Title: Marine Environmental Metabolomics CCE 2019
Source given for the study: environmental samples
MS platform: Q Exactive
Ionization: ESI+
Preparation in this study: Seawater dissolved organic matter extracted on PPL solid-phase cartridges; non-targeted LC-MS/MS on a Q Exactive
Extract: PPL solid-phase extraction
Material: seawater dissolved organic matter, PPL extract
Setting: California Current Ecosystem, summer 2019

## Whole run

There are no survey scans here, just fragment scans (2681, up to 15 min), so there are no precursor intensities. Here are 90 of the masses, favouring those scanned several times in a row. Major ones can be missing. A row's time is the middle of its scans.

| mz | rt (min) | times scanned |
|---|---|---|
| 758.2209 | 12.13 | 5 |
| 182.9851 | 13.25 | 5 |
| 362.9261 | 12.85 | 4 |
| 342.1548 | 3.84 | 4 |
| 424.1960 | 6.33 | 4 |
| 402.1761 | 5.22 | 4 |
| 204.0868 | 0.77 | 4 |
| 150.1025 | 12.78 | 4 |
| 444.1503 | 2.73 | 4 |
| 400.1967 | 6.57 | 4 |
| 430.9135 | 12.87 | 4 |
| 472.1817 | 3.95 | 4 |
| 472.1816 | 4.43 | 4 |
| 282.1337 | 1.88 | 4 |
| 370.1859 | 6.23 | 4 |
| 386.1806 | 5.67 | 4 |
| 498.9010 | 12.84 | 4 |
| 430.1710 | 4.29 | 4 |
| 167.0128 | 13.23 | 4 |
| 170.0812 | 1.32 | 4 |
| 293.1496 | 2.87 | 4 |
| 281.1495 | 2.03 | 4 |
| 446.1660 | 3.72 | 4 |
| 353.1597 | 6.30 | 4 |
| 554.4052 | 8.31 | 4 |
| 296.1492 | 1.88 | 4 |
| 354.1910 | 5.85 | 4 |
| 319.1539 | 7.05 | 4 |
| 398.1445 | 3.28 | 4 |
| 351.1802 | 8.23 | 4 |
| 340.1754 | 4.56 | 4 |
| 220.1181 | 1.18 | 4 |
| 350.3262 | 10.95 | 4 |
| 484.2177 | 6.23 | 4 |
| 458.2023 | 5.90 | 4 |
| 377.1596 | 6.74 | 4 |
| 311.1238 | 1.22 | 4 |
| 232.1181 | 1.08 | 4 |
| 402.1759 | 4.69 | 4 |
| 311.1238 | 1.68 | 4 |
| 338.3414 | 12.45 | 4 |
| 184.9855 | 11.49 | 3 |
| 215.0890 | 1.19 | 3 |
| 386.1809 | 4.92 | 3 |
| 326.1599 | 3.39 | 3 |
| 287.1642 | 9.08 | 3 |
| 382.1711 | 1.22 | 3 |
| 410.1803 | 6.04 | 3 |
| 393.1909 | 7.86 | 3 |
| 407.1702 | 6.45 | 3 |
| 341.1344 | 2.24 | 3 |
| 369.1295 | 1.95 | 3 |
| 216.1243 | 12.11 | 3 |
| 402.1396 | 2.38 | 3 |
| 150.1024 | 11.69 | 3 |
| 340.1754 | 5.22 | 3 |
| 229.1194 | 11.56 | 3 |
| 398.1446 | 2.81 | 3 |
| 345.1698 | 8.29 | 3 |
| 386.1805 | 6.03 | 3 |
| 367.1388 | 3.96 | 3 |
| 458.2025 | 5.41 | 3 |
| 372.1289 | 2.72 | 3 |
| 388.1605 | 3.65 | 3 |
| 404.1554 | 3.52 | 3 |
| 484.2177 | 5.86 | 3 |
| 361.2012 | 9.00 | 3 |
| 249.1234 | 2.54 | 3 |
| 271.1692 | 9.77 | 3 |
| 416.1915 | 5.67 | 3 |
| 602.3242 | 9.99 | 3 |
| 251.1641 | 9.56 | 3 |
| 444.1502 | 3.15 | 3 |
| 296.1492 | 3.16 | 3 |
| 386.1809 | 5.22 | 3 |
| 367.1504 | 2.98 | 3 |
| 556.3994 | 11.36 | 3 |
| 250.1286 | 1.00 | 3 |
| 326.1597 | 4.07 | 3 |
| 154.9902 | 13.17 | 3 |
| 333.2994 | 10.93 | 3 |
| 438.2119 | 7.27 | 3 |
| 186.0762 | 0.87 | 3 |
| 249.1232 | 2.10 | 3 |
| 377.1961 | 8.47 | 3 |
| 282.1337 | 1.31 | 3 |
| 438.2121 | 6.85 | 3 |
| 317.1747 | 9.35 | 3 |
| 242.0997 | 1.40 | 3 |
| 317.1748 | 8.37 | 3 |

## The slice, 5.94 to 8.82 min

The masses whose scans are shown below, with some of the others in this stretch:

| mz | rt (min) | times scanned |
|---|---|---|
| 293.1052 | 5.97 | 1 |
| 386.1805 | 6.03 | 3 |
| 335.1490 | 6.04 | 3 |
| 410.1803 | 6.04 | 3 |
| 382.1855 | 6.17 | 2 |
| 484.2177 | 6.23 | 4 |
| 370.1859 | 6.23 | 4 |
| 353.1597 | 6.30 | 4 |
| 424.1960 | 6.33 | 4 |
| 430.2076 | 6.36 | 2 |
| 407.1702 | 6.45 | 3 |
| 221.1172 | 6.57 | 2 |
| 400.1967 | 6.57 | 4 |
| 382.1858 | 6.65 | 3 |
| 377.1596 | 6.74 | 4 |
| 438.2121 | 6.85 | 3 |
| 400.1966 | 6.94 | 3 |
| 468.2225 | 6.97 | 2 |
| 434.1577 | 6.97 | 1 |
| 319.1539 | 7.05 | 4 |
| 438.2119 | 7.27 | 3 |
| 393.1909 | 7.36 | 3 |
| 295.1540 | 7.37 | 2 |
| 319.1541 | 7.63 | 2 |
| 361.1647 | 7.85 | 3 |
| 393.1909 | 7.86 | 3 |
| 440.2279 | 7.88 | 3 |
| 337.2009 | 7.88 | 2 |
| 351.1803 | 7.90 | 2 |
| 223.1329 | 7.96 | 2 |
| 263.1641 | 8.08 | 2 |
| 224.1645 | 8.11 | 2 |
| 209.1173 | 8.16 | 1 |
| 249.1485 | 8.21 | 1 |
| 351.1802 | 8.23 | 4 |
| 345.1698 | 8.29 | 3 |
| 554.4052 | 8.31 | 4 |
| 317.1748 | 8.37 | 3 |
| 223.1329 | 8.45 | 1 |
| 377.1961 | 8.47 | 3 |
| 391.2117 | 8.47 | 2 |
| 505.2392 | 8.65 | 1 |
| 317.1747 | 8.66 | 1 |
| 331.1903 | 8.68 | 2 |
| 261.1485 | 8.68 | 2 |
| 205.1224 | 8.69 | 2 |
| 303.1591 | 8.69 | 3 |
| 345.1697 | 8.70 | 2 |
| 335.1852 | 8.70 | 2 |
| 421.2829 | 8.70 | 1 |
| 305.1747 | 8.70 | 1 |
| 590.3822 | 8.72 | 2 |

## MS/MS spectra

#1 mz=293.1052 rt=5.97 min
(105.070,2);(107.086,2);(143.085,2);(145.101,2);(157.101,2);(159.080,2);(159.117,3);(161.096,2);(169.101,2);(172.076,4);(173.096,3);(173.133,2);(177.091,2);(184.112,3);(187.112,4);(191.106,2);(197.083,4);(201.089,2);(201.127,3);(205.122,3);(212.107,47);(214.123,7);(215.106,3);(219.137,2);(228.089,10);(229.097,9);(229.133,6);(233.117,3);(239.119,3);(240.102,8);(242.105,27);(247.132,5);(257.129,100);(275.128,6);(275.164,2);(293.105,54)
C15H18ClN2O2+; most likely C15H17ClN2O2 as [M+H]+. No structure assigned.
Annotated peaks:
187.112 C13H15O+
212.107 C14H14NO+ (CH4ClNO lost)
214.123 C14H16NO+ (CH2ClNO lost)
257.129 C15H17N2O2+ (HCl lost)
293.105 C15H18ClN2O2+ (precursor)

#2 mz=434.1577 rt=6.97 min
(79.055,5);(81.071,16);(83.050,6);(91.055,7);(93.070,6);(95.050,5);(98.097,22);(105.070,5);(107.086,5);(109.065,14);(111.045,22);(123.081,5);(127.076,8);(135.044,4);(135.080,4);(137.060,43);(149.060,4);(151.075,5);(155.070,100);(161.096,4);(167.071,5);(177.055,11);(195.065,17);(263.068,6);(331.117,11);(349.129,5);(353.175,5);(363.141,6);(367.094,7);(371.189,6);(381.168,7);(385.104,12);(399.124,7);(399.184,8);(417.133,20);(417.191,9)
Ion formula C19H29ClNO8+; adduct and structure open.
Annotated peaks:
79.055 C6H7+
81.071 C6H9+
83.050 C5H7O+
91.055 C7H7+
93.070 C7H9+
95.050 C6H7O+
105.070 C8H9+
107.086 C8H11+
109.065 C7H9O+
111.045 C6H7O2+
123.081 C8H11O+
127.076 C7H11O2+
135.044 C8H7O2+
135.080 C9H11O+
137.060 C8H9O2+
149.060 C9H9O2+
151.075 C9H11O2+
155.070 C8H11O3+
161.096 C11H13O+
167.071 C9H11O3+
177.055 C10H9O3+
195.065 C10H11O4+
263.068 C11H16ClO5+
331.117 C12H24ClO8+
417.133 C19H26ClO8+ (NH3 lost)

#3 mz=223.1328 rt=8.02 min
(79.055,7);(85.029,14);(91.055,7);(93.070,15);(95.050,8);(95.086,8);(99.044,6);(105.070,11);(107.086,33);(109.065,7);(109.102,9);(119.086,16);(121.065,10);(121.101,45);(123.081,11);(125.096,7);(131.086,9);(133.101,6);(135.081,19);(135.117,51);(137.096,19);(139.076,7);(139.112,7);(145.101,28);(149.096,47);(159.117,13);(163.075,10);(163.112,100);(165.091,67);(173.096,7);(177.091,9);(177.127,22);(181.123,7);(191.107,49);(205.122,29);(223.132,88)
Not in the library, but it fragments like Eremofortin B (CC(C)=C1CC2(C)C(=CC1=O)C1OC1C(O)C2C) offset by -26.0157 = -C2H2. 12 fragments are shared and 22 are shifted. So [M+H]+ of C13H18O3. The scaffold is a hypothesis.
Annotated peaks:
79.055 C6H7+
93.070 C7H9+
95.050 C6H7O+
95.086 C7H11+
105.070 C8H9+
107.086 C8H11+
109.065 C7H9O+
109.102 C8H13+
119.086 C9H11+
121.065 C8H9O+
121.101 C9H13+
123.081 C8H11O+
125.096 C8H13O+ (C5H6O2 lost)
131.086 C10H11+ (C3H8O3 lost)
135.081 C9H11O+ (C4H8O2 lost)
135.117 C10H15+ (C3H4O3 lost)
137.096 C9H13O+ (C4H6O2 lost)
149.096 C10H13O+ (C3H6O2 lost)
159.117 C12H15+ (CH2O2 + H2O lost)
163.075 C10H11O2+ (C3H8O lost)
163.112 C11H15O+ (C2H4O2 lost)
165.091 C10H13O2+ (C3H6O lost)
177.127 C12H17O+ (CH2O2 lost)
191.107 C12H15O2+ (CH4O lost)
205.122 C13H17O2+ (H2O lost)
223.132 C13H19O3+ (precursor)

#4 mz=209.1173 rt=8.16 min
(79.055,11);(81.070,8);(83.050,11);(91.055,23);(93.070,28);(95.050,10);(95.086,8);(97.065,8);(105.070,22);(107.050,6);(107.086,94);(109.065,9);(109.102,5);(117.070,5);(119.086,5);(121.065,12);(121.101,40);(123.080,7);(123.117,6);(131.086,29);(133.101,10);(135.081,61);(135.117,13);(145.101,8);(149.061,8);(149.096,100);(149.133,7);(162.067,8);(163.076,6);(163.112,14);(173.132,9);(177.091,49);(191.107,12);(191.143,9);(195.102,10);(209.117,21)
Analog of Methyl jasmonate (CCC=CCC1C(=O)CCC1CC(=O)OC); mass difference -16.0313, -CH4. 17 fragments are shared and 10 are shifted. Ion C12H17O3+, neutral C12H16O3. The scaffold is a hypothesis.
Annotated peaks:
79.055 C6H7+
81.070 C6H9+
83.050 C5H7O+
91.055 C7H7+
93.070 C7H9+
95.050 C6H7O+
95.086 C7H11+
97.065 C6H9O+
105.070 C8H9+
107.050 C7H7O+
107.086 C8H11+
109.065 C7H9O+
109.102 C8H13+
117.070 C9H9+ (C3H8O3 lost)
119.086 C9H11+ (C3H6O3 lost)
121.101 C9H13+ (C3H4O3 lost)
123.080 C8H11O+ (C4H6O2 lost)
123.117 C9H15+ (C3H2O3 lost)
131.086 C10H11+ (C2H6O3 lost)
135.081 C9H11O+ (C3H6O2 lost)
149.061 C9H9O2+ (C3H8O lost)
149.096 C10H13O+ (C2H4O2 lost)
177.091 C11H13O2+ (CH4O lost)
191.107 C12H15O2+ (H2O lost)
209.117 C12H17O3+ (precursor)

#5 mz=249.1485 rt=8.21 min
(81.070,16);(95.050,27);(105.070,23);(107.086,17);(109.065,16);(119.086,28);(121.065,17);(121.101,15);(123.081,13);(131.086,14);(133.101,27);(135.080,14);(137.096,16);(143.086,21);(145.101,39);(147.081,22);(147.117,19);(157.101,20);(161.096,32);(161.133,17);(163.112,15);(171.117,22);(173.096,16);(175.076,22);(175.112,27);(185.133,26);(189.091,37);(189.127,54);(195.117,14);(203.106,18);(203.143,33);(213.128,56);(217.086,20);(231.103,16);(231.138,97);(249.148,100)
Level 3: C15H20O3 | [M+H]+ | parthenolide or isomer | C=C1C(=O)OC2C1CCC(C)=CCCC1(C)OC21 Could also be Damsin (C=C1C(=O)OC2C1CCC(C)C1CCC(=O)C12C). (Prenol lipids).
Annotated peaks:
81.070 C6H9+
105.070 C8H9+
107.086 C8H11+
109.065 C7H9O+
119.086 C9H11+
121.065 C8H9O+
121.101 C9H13+
123.081 C8H11O+
131.086 C10H11+
143.086 C11H11+
147.081 C10H11O+
147.117 C11H15+
161.096 C11H13O+ (C4H8O2 lost)
161.133 C12H17+ (C3H4O3 lost)
171.117 C13H15+ (C2H6O3 lost)
175.076 C11H11O2+ (C4H10O lost)
175.112 C12H15O+ (C3H6O2 lost)
185.133 C14H17+ (CH2O2 + H2O lost)
189.091 C12H13O2+ (C3H8O lost)
189.127 C13H17O+ (C2H4O2 lost)
195.117 C15H15+ (3 H2O lost)
203.143 C14H19O+ (CH2O2 lost)
213.128 C15H17O+ (2 H2O lost)
231.138 C15H19O2+ (H2O lost)
249.148 C15H21O3+ (precursor)

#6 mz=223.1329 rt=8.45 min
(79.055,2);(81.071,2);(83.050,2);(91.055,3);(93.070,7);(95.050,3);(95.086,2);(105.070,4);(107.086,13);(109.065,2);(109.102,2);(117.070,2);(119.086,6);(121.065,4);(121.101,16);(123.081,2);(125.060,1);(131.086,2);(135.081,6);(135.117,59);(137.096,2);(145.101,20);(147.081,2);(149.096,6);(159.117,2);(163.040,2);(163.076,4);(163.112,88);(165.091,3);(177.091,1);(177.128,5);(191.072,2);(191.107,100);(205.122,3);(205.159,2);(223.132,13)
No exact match. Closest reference: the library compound, CCC1CC2C(=O)CCC2C(C(=O)N=C(C(=O)O)C(C)CC)C1 ([M+H]+ 322.2013), shifted by -99.0684 (-C5H9NO). (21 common, 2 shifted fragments) Formula C13H18O3, [M+H]+. The link is tentative.
Annotated peaks:
79.055 C6H7+
81.071 C6H9+
83.050 C5H7O+
91.055 C7H7+
93.070 C7H9+
95.050 C6H7O+
95.086 C7H11+
105.070 C8H9+
107.086 C8H11+
109.065 C7H9O+
117.070 C9H9+
119.086 C9H11+
121.065 C8H9O+
121.101 C9H13+
135.081 C9H11O+ (C4H8O2 lost)
135.117 C10H15+ (C3H4O3 lost)
163.112 C11H15O+ (C2H4O2 lost)
177.128 C12H17O+ (CH2O2 lost)
191.107 C12H15O2+ (CH4O lost)
205.122 C13H17O2+ (H2O lost)
223.132 C13H19O3+ (precursor)

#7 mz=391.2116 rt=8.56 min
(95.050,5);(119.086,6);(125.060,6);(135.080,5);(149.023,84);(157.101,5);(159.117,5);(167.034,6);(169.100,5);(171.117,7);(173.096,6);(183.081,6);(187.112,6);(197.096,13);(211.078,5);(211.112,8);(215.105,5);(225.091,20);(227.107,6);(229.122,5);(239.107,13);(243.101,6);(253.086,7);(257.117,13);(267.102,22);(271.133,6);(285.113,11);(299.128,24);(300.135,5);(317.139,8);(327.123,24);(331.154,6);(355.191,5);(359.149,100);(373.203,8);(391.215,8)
C22H31O6+; most likely C22H30O6 as [M+H]+. No structure assigned. Much of the strong signal is not assigned to this ion.

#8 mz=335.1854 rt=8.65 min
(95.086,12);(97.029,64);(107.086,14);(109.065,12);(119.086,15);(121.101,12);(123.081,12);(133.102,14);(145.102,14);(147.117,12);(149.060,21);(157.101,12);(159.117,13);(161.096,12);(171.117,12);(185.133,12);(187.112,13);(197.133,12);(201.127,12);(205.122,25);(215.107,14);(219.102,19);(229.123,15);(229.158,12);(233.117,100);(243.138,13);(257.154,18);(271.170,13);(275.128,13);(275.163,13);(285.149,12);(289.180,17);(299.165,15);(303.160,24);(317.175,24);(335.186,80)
Ion formula C19H27O5+; adduct and structure open.
Annotated peaks:
95.086 C7H11+
97.029 C5H5O2+
107.086 C8H11+
109.065 C7H9O+
119.086 C9H11+
121.101 C9H13+
123.081 C8H11O+
147.117 C11H15+
149.060 C9H9O2+
159.117 C12H15+
161.096 C11H13O+
171.117 C13H15+
185.133 C14H17+
187.112 C13H15O+
197.133 C15H17+
201.127 C14H17O+
205.122 C13H17O2+
215.107 C14H15O2+
219.102 C13H15O3+
229.123 C15H17O2+
233.117 C14H17O3+
243.138 C16H19O2+ (C3H8O3 lost)
257.154 C17H21O2+ (C2H6O3 lost)
271.170 C18H23O2+ (CH2O2 + H2O lost)
275.128 C16H19O4+ (C3H8O lost)
285.149 C18H21O3+
289.180 C18H25O3+ (CH2O2 lost)
299.165 C19H23O3+ (2 H2O lost)
303.160 C18H23O4+ (CH4O lost)
317.175 C19H25O4+ (H2O lost)
335.186 C19H27O5+ (precursor)

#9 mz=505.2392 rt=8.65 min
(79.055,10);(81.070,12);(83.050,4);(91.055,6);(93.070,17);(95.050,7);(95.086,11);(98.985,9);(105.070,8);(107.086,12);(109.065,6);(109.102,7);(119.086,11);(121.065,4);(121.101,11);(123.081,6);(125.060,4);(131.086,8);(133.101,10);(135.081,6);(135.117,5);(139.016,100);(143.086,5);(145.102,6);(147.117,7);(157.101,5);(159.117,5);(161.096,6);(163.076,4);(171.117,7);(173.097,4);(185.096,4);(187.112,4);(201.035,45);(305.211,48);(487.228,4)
Small ions: 171.117 C13H15+, 159.117 C12H15+, 147.117 C11H15+, 143.086 C11H11+, 135.081 C9H11O+, 131.086 C10H11+, 123.081 C8H11O+, 121.101 C9H13+, 119.086 C9H11+, 109.102 C8H13+, 109.065 C7H9O+, 107.086 C8H11+, 105.070 C8H9+, 95.086 C7H11+, 95.050 C6H7O+, 93.070 C7H9+, 91.055 C7H7+, 81.070 C6H9+, 79.055 C6H7+. Candidate ion formulas, none certain: C20H42O12P+, score 0.21. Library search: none.

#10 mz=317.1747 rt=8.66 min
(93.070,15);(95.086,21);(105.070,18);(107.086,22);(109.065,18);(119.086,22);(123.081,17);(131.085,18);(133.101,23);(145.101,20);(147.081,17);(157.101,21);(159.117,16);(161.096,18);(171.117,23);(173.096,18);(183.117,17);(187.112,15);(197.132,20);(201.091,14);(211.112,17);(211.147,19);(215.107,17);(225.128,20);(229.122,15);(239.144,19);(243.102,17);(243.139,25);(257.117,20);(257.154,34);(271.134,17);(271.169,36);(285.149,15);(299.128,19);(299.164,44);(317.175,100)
Ion formula C19H25O4+; adduct and structure open.
Annotated peaks:
93.070 C7H9+
95.086 C7H11+
105.070 C8H9+
107.086 C8H11+
109.065 C7H9O+
119.086 C9H11+
123.081 C8H11O+
131.085 C10H11+
147.081 C10H11O+
159.117 C12H15+
161.096 C11H13O+
171.117 C13H15+
183.117 C14H15+
187.112 C13H15O+
197.132 C15H17+
201.091 C13H13O2+
211.112 C15H15O+
215.107 C14H15O2+
225.128 C16H17O+ (C3H8O3 lost)
229.122 C15H17O2+ (C4H8O2 lost)
239.144 C17H19O+ (C2H6O3 lost)
243.102 C15H15O3+ (C4H10O lost)
243.139 C16H19O2+ (C3H6O2 lost)
257.117 C16H17O3+ (C3H8O lost)
257.154 C17H21O2+ (C2H4O2 lost)
271.134 C17H19O3+ (C2H6O lost)
271.169 C18H23O2+ (CH2O2 lost)
285.149 C18H21O3+ (CH4O lost)
299.164 C19H23O3+ (H2O lost)
317.175 C19H25O4+ (precursor)

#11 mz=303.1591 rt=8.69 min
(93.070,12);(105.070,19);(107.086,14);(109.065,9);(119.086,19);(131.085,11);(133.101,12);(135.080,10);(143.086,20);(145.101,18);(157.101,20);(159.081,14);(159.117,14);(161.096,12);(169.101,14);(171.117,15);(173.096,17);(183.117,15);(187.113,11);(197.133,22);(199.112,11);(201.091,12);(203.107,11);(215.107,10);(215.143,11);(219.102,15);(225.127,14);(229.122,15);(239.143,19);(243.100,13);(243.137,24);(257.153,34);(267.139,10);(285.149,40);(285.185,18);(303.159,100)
Ion formula C18H23O4+; adduct and structure open.
Annotated peaks:
93.070 C7H9+
105.070 C8H9+
107.086 C8H11+
109.065 C7H9O+
119.086 C9H11+
131.085 C10H11+
135.080 C9H11O+
143.086 C11H11+
159.081 C11H11O+
159.117 C12H15+
161.096 C11H13O+
169.101 C13H13+
171.117 C13H15+
183.117 C14H15+
187.113 C13H15O+
197.133 C15H17+
199.112 C14H15O+
203.107 C13H15O2+
215.107 C14H15O2+ (C4H8O2 lost)
215.143 C15H19O+ (C3H4O3 lost)
219.102 C13H15O3+ (C5H8O lost)
225.127 C16H17O+ (C2H6O3 lost)
239.143 C17H19O+ (CH2O2 + H2O lost)
267.139 C18H19O2+ (2 H2O lost)
285.149 C18H21O3+ (H2O lost)
303.159 C18H23O4+ (precursor)

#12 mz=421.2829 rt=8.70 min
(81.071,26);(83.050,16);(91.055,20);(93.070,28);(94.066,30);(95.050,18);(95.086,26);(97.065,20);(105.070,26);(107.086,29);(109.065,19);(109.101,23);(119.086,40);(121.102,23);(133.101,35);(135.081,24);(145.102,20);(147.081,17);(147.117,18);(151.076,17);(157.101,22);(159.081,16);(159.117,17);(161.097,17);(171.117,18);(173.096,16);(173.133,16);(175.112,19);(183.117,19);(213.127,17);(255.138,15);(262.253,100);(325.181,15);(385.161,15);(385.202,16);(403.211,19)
Ion formula probably C20H42N2O5P+. A better scan would help confirm this.
Annotated peaks:
81.071 C6H9+
83.050 C5H7O+
91.055 C7H7+
93.070 C7H9+
94.066 C6H8N+
95.050 C6H7O+
95.086 C7H11+
97.065 C6H9O+
105.070 C8H9+
107.086 C8H11+
109.065 C7H9O+
109.101 C8H13+
119.086 C9H11+
121.102 C9H13+
135.081 C9H11O+
147.081 C10H11O+
147.117 C11H15+
151.076 C9H11O2+
159.081 C11H11O+
159.117 C12H15+
161.097 C11H13O+
171.117 C13H15+
173.133 C13H17+
175.112 C12H15O+
183.117 C14H15+
213.127 C15H17O+
262.253 C18H32N+
325.181 C17H28NO3P+•

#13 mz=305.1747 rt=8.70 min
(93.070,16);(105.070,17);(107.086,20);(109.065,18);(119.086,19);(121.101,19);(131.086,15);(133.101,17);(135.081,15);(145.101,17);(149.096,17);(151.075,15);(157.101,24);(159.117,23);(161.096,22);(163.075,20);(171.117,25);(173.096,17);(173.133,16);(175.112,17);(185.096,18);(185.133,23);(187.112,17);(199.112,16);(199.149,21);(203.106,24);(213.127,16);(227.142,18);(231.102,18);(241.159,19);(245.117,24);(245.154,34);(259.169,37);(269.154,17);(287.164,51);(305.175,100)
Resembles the [M+H]+ spectrum of parthenolide (C=C1C(=O)OC2C1CCC(C)=CCCC1(C)OC21, m/z 249.1485); the precursor differs by +C3H4O. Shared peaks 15, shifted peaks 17. Formula C18H24O4, [M+H]+. The formula is firmer than the structure.
Annotated peaks:
93.070 C7H9+
105.070 C8H9+
107.086 C8H11+
109.065 C7H9O+
119.086 C9H11+
121.101 C9H13+
131.086 C10H11+
135.081 C9H11O+
149.096 C10H13O+
151.075 C9H11O2+
159.117 C12H15+
161.096 C11H13O+
171.117 C13H15+
175.112 C12H15O+
185.096 C13H13O+
185.133 C14H17+
187.112 C13H15O+
199.112 C14H15O+
213.127 C15H17O+ (C3H8O3 lost)
231.102 C14H15O3+ (C4H10O lost)
241.159 C17H21O+ (CH2O2 + H2O lost)
245.154 C16H21O2+ (C2H4O2 lost)
259.169 C17H23O2+ (CH2O2 lost)
269.154 C18H21O2+ (2 H2O lost)
287.164 C18H23O3+ (H2O lost)
305.175 C18H25O4+ (precursor)

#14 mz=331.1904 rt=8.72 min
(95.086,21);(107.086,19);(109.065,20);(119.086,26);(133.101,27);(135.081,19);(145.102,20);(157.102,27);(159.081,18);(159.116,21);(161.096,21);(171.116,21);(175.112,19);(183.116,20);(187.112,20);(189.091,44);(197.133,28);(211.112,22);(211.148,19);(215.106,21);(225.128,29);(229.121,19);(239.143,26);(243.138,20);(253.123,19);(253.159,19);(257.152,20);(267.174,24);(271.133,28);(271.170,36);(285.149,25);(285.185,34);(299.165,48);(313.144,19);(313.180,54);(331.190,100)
Ion formula C20H27O4+; adduct and structure open.
Annotated peaks:
95.086 C7H11+
107.086 C8H11+
109.065 C7H9O+
119.086 C9H11+
135.081 C9H11O+
159.081 C11H11O+
159.116 C12H15+
161.096 C11H13O+
175.112 C12H15O+
187.112 C13H15O+
189.091 C12H13O2+
197.133 C15H17+
211.112 C15H15O+
211.148 C16H19+
225.128 C16H17O+
243.138 C16H19O2+ (C4H8O2 lost)
253.123 C17H17O2+
253.159 C18H21O+ (C2H6O3 lost)
267.174 C19H23O+ (CH2O2 + H2O lost)
271.133 C17H19O3+ (C3H8O lost)
271.170 C18H23O2+ (C2H4O2 lost)
285.149 C18H21O3+ (C2H6O lost)
285.185 C19H25O2+ (CH2O2 lost)
299.165 C19H23O3+ (CH4O lost)
313.180 C20H25O3+ (H2O lost)
331.190 C20H27O4+ (precursor)

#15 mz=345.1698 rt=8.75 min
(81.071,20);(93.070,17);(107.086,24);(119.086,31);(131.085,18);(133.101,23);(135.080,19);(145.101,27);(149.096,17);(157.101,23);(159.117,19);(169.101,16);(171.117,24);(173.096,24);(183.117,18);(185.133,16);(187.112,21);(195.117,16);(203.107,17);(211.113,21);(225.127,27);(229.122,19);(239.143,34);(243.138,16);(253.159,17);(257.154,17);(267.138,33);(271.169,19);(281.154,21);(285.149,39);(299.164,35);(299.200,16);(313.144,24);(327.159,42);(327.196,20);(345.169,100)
Ion formula C20H25O5+; adduct and structure open.
Annotated peaks:
81.071 C6H9+
93.070 C7H9+
107.086 C8H11+
119.086 C9H11+
131.085 C10H11+
135.080 C9H11O+
149.096 C10H13O+
159.117 C12H15+
169.101 C13H13+
171.117 C13H15+
183.117 C14H15+
185.133 C14H17+
187.112 C13H15O+
195.117 C15H15+
203.107 C13H15O2+
211.113 C15H15O+
225.127 C16H17O+
229.122 C15H17O2+
239.143 C17H19O+
243.138 C16H19O2+
253.159 C18H21O+ (C2H4O4 lost)
257.154 C17H21O2+ (C3H4O3 lost)
267.138 C18H19O2+ (C2H6O3 lost)
271.169 C18H23O2+ (C2H2O3 lost)
281.154 C19H21O2+ (CH2O2 + H2O lost)
285.149 C18H21O3+ (C2H4O2 lost)
299.164 C19H23O3+ (CH2O2 lost)
313.144 C19H21O4+ (CH4O lost)
327.159 C20H23O4+ (H2O lost)
345.169 C20H25O5+ (precursor)

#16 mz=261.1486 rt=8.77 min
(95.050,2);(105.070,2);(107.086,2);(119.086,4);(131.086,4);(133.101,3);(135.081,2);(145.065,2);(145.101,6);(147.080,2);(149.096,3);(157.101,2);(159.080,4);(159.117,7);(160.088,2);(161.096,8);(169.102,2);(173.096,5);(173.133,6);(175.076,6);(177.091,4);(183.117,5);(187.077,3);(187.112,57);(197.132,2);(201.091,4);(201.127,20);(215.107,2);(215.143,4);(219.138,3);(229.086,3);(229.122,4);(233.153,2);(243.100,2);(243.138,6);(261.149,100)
Ion formula C16H21O3+; adduct and structure open.
Annotated peaks:
105.070 C8H9+
119.086 C9H11+
131.086 C10H11+
145.065 C10H9O+
147.080 C10H11O+
149.096 C10H13O+
159.080 C11H11O+
159.117 C12H15+
161.096 C11H13O+
173.133 C13H17+ (C3H4O3 lost)
175.076 C11H11O2+ (C5H10O lost)
177.091 C11H13O2+ (C5H8O lost)
183.117 C14H15+ (C2H6O3 lost)
187.112 C13H15O+ (C3H6O2 lost)
201.091 C13H13O2+ (C3H8O lost)
201.127 C14H17O+ (C2H4O2 lost)
215.143 C15H19O+ (CH2O2 lost)
219.138 C14H19O2+ (C2H2O lost)
229.122 C15H17O2+ (CH4O lost)
261.149 C16H21O3+ (precursor)

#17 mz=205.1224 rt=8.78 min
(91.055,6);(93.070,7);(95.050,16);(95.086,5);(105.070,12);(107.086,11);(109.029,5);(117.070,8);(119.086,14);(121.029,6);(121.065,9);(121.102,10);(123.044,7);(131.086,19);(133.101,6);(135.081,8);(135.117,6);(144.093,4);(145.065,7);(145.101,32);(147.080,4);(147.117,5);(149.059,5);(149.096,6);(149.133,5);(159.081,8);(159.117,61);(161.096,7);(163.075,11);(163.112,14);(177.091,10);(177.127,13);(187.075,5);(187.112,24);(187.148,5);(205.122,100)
Ion formula C13H17O2+; adduct and structure open.
Annotated peaks:
91.055 C7H7+
93.070 C7H9+
95.050 C6H7O+
95.086 C7H11+
105.070 C8H9+
107.086 C8H11+ (C5H6O2 lost)
109.029 C6H5O2+ (C7H12 lost)
117.070 C9H9+ (C4H8O2 lost)
119.086 C9H11+ (C4H6O2 lost)
121.029 C7H5O2+ (C6H12 lost)
121.065 C8H9O+ (C5H8O lost)
121.102 C9H13+ (C4H4O2 lost)
123.044 C7H7O2+ (C6H10 lost)
131.086 C10H11+ (C3H6O2 lost)
135.081 C9H11O+ (C4H6O lost)
135.117 C10H15+ (C3H2O2 lost)
145.065 C10H9O+ (C3H8O lost)
147.080 C10H11O+ (C3H6O lost)
147.117 C11H15+ (C2H2O2 lost)
149.059 C9H9O2+ (C4H8 lost)
149.096 C10H13O+ (C3H4O lost)
149.133 C11H17+ (C2O2 lost)
159.081 C11H11O+ (C2H6O lost)
159.117 C12H15+ (CH2O2 lost)
161.096 C11H13O+ (C2H4O lost)
163.075 C10H11O2+ (C3H6 lost)
163.112 C11H15O+ (C2H2O lost)
177.091 C11H13O2+ (C2H4 lost)
177.127 C12H17O+ (CO lost)
187.112 C13H15O+ (H2O lost)
205.122 C13H17O2+ (precursor)

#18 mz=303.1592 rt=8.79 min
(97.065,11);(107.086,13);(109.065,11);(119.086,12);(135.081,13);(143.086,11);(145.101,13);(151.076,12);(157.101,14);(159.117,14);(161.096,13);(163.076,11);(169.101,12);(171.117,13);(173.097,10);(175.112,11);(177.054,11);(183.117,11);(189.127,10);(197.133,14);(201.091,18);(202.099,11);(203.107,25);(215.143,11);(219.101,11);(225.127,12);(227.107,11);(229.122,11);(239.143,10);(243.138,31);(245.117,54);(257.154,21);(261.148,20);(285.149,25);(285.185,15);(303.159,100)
Ion formula C18H23O4+; adduct and structure open.
Annotated peaks:
97.065 C6H9O+
107.086 C8H11+
109.065 C7H9O+
119.086 C9H11+
135.081 C9H11O+
143.086 C11H11+
151.076 C9H11O2+
159.117 C12H15+
161.096 C11H13O+
163.076 C10H11O2+
169.101 C13H13+
171.117 C13H15+
175.112 C12H15O+
177.054 C10H9O3+
183.117 C14H15+
189.127 C13H17O+
197.133 C15H17+
201.091 C13H13O2+
202.099 C13H14O2+•
203.107 C13H15O2+
215.143 C15H19O+ (C3H4O3 lost)
219.101 C13H15O3+ (C5H8O lost)
227.107 C15H15O2+ (C3H8O2 lost)
239.143 C17H19O+ (CH2O2 + H2O lost)
243.138 C16H19O2+ (C2H4O2 lost)
245.117 C15H17O3+ (C3H6O lost)
257.154 C17H21O2+ (CH2O2 lost)
261.148 C16H21O3+ (C2H2O lost)
285.149 C18H21O3+ (H2O lost)
303.159 C18H23O4+ (precursor)

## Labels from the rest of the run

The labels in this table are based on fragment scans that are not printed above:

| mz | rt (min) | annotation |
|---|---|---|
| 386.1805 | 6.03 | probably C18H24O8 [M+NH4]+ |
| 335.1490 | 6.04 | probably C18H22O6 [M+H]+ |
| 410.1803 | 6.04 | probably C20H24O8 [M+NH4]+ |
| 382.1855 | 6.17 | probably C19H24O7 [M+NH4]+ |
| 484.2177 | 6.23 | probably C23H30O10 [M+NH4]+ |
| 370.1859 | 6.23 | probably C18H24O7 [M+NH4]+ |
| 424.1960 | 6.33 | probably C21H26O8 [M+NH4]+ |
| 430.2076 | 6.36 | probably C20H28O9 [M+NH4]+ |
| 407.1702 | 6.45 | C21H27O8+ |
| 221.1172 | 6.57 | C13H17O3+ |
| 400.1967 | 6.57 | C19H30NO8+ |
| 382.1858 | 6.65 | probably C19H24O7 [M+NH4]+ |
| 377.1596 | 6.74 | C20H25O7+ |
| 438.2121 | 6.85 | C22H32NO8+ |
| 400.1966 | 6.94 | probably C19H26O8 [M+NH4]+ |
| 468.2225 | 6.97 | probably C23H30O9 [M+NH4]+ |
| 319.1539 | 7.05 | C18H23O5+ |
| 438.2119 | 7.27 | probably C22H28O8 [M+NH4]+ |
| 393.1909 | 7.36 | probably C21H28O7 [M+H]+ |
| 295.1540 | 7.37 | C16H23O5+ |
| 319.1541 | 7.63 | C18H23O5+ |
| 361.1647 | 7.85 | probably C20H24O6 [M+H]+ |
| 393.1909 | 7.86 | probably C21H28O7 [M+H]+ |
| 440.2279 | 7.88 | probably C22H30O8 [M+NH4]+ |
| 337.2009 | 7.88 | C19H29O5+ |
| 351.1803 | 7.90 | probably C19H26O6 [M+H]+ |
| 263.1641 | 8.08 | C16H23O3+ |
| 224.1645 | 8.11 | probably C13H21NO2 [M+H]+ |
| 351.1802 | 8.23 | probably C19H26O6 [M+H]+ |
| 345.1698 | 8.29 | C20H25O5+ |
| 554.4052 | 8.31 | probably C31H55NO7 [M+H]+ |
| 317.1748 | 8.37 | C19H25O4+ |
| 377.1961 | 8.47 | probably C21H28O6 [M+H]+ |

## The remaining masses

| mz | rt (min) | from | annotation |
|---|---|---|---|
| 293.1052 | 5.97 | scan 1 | probably C15H17ClN2O2 [M+H]+ |
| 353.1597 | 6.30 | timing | probably [M+H]+ of the molecule that gives 370.1859 (C18H24O7) |
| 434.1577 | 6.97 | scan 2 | C19H29ClNO8+ |
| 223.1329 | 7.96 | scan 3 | probably C13H18O3 [M+H]+ |
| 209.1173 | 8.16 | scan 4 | C12H17O3+ |
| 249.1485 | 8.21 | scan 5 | tentatively parthenolide or an isomer, C15H20O3 [M+H]+ |
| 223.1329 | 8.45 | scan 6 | probably C13H18O3 [M+H]+ |
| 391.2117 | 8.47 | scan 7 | probably C22H30O6 [M+H]+ (the spectrum may be mixed) |
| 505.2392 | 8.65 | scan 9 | unlabelled |
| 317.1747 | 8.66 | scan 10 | C19H25O4+ |
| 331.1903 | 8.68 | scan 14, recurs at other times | C20H27O4+ (perhaps background, or a peak's tail) |
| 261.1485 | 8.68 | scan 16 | C16H21O3+ |
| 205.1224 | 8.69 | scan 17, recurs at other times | C13H17O2+ (perhaps background, or a peak's tail) |
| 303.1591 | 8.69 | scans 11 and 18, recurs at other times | C18H23O4+ (perhaps background, or a peak's tail) |
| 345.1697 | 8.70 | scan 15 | C20H25O5+ |
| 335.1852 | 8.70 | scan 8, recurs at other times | C19H27O5+ (perhaps background, or a peak's tail) |
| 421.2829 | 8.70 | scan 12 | tentatively C20H42N2O5P+ |
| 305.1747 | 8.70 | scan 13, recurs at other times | probably C18H24O4 [M+H]+ (perhaps background, or a peak's tail) |
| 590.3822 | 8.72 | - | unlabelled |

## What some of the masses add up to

- At 6.23 min, 2 masses probably come from one molecule, C18H24O7: 370.1859 [M+NH4]+ and 353.1597 [M+H]+.